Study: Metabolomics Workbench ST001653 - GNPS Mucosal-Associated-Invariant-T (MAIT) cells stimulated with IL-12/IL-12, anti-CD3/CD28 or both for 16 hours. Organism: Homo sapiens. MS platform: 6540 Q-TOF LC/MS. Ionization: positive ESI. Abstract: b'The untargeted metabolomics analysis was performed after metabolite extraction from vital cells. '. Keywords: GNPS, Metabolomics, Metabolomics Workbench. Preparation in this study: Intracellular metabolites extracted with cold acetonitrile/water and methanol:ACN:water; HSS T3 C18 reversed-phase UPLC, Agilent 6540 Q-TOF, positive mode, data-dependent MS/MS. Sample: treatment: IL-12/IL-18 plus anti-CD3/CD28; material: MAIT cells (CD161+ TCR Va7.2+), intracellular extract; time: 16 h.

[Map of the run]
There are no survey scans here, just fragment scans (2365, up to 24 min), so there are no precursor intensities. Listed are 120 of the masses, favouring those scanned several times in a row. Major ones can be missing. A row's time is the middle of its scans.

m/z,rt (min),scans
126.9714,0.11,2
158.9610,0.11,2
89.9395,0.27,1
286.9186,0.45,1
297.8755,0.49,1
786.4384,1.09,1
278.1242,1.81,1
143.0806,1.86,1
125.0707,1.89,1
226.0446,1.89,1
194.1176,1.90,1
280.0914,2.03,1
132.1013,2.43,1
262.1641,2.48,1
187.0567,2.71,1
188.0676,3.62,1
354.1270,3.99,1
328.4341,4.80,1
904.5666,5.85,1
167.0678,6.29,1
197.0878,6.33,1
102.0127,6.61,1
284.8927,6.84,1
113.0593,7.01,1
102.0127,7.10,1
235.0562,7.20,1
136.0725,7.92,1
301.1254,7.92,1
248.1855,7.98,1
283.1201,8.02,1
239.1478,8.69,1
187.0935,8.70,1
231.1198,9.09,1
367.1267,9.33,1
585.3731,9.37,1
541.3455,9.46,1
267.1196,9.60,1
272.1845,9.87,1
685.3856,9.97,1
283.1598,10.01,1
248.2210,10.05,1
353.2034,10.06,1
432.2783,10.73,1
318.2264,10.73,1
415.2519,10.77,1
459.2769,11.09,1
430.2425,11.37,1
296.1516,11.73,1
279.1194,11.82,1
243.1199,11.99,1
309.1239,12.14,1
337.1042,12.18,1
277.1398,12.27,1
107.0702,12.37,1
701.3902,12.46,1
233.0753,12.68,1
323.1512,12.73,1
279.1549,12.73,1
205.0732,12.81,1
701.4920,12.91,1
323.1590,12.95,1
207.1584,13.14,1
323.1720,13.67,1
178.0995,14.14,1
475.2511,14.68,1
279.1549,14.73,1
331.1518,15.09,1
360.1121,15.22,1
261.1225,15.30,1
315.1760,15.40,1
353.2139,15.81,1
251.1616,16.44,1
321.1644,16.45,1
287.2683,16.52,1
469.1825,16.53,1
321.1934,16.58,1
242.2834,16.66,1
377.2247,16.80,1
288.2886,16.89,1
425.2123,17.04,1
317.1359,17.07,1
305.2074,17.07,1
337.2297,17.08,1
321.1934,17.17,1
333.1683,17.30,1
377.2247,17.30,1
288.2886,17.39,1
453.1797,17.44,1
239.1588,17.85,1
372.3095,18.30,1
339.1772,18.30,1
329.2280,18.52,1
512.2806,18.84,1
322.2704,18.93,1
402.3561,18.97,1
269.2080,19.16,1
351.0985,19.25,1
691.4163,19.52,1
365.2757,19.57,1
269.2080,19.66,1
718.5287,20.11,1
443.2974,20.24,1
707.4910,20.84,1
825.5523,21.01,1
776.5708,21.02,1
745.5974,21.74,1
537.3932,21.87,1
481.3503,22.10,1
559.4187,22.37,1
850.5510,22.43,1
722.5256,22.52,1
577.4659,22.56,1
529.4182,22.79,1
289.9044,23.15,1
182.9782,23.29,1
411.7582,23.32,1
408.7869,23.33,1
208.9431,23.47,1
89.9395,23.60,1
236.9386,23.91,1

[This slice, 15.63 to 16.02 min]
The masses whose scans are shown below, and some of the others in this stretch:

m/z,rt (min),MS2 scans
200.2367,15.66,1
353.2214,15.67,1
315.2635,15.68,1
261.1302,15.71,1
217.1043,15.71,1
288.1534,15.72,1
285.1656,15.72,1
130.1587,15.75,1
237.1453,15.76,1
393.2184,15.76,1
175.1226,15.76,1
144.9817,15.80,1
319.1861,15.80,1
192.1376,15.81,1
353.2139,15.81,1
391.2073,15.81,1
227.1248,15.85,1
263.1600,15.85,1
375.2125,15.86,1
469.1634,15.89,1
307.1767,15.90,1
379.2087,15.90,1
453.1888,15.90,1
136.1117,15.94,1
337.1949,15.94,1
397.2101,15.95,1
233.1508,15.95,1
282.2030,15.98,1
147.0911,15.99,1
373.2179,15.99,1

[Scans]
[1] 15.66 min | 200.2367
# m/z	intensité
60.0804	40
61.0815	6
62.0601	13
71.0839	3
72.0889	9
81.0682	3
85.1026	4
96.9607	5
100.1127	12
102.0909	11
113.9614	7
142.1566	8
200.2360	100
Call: The ion is C13H30N+. A better scan would help confirm this.

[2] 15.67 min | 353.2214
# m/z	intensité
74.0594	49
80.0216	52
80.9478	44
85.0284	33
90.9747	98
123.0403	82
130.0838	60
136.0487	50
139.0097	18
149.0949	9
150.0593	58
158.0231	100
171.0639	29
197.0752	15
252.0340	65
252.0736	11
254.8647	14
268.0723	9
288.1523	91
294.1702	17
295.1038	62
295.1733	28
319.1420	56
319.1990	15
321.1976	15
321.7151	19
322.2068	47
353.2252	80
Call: Unknown.

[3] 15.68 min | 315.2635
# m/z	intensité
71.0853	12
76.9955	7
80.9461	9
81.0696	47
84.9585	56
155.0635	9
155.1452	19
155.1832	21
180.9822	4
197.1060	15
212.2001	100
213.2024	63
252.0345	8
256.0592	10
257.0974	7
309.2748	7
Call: Ion C17H35N2O3+, likely [M+H]+ of C17H34N2O3; structure open.

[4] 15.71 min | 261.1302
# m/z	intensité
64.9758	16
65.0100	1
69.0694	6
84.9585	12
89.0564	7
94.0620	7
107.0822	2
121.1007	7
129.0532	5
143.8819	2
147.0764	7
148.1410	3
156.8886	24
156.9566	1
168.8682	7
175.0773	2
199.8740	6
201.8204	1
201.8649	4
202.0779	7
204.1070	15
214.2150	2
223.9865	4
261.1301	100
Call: Not annotated.

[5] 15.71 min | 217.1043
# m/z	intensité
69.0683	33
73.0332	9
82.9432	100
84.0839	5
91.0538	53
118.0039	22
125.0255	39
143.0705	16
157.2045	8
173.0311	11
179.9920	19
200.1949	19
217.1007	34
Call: Unknown.

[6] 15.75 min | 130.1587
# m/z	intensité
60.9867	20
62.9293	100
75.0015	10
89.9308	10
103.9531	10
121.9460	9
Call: The ion is C8H20N+. A better scan would help confirm this. Much of the strong signal is not assigned to this ion.

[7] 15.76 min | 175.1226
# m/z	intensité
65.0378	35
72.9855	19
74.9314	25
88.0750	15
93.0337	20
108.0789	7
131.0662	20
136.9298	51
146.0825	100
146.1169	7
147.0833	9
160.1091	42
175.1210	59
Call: Not annotated.

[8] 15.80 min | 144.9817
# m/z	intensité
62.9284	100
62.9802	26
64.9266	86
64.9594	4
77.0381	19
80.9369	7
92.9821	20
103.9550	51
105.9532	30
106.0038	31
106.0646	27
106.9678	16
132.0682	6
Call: Likely inorganic or metal-containing ion. Estimated probability 0.80.

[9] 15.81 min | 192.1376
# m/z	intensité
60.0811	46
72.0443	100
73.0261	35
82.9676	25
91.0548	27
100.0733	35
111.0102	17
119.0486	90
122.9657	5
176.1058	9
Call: [M+H]+ of C12H17NO, probably DEET, CCN(CC)C(=O)c1cccc(C)c1. Estimated probability 0.87.
Peak assignments:
- m/z 60.0811 C3H10N+
- m/z 72.0443 C3H6NO+
- m/z 91.0548 C7H7+
- m/z 119.0486 C8H7O+ loss of C4H11N
- m/z 176.1058 C11H14NO+ loss of CH4
Ranked candidates for C12H17NO [M+H]+:
- 87% DEET, CCN(CC)C(=O)c1cccc(C)c1
- 5% N,N-diethyl-4-methylbenzamide, CCN(CC)C(=O)c1ccc(C)cc1
- 8% not listed

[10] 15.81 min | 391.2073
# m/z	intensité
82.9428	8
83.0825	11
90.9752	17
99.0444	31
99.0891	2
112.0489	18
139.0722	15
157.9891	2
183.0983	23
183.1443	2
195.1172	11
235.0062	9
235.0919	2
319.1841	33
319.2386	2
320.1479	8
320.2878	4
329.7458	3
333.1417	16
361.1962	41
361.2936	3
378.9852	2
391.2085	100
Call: Formula candidates: C17H31N2O8+ 0.23. Precursor loses CH2O to 361.1962.

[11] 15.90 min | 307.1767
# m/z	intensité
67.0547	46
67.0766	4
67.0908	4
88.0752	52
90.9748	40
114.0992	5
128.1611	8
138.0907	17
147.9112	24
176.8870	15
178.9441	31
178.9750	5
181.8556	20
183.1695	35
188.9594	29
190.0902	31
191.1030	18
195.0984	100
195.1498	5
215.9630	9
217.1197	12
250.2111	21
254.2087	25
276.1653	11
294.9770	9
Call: No annotation.

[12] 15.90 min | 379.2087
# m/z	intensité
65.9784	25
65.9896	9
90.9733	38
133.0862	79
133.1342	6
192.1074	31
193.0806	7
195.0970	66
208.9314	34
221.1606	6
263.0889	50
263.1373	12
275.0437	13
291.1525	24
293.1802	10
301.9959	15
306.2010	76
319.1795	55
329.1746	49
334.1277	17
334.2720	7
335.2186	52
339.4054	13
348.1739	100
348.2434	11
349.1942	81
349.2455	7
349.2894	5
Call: Precursor loses CO2 to 335.2186.

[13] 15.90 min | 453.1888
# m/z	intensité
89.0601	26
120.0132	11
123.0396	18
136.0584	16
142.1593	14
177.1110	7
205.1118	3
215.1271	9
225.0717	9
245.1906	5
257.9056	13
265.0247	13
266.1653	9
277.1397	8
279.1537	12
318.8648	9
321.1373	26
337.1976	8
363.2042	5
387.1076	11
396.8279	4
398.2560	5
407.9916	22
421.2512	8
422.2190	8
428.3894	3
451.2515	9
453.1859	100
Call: Best ion formula, uncertain: C24H30NaO7+. A better scan would help confirm this.

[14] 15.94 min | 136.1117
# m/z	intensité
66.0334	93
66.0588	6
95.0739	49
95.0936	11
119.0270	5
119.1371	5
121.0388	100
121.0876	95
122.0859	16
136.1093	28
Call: The ion is C9H14N+. Estimated probability 0.95.
Peak assignments:
- m/z 66.0334 C4H4N+ loss of C5H10
- m/z 121.0876 C8H11N+•

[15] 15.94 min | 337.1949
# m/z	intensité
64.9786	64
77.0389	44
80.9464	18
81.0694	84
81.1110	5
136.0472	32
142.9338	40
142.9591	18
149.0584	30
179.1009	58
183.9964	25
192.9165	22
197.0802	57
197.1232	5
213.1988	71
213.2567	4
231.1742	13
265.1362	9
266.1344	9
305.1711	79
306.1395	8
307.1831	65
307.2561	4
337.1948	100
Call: Precursor loses CH2O to 307.1831.

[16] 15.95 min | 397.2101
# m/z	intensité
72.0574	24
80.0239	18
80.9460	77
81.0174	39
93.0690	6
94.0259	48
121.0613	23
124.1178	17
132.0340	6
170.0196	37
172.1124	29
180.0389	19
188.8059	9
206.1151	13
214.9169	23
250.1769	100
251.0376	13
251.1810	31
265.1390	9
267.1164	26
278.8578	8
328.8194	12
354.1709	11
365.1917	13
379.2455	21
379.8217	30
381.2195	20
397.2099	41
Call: No annotation.

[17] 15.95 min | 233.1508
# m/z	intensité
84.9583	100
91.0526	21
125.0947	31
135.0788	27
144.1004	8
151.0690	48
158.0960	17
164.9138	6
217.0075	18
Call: Best ion formula, uncertain: C13H22NaO2+. Another ion of the same compound would help confirm this. Much of the strong signal is not assigned to this ion.

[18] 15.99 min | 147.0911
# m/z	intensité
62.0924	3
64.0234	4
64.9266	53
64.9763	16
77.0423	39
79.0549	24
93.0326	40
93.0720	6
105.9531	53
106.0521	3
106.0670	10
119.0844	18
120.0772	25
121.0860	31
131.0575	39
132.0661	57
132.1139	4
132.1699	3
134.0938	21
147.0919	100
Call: The ion is C9H11N2+. Much of the strong signal is not assigned to this ion.

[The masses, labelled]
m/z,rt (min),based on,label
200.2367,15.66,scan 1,probably C13H30N+
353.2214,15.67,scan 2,unlabelled
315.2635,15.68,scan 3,probably C17H34N2O3 [M+H]+
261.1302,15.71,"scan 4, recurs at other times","unlabelled (perhaps background, or a peak's tail)"
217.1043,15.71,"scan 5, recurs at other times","unlabelled (perhaps background, or a peak's tail)"
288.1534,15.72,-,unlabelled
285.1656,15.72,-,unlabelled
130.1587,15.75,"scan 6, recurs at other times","probably C8H20N+ (the spectrum may be mixed) (perhaps background, or a peak's tail)"
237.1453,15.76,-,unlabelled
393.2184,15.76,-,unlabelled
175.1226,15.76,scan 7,unlabelled
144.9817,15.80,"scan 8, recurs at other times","probably an inorganic or metal-containing ion (perhaps background, or a peak's tail)"
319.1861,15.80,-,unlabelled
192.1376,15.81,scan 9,"likely DEET, C12H17NO [M+H]+"
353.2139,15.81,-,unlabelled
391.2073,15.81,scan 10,unlabelled
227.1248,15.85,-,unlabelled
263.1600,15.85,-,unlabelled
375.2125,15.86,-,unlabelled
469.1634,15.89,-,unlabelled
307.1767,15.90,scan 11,unlabelled
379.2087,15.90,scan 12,unlabelled
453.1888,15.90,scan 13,tentatively C24H30NaO7+
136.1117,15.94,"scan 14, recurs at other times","C9H14N+ (perhaps background, or a peak's tail)"
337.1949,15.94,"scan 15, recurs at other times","unlabelled (perhaps background, or a peak's tail)"
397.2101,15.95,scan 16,unlabelled
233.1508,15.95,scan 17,tentatively C13H22NaO2+ (the spectrum may be mixed)
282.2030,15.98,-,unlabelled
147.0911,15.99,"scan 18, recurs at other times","probably C9H11N2+ (the spectrum may be mixed) (perhaps background, or a peak's tail)"
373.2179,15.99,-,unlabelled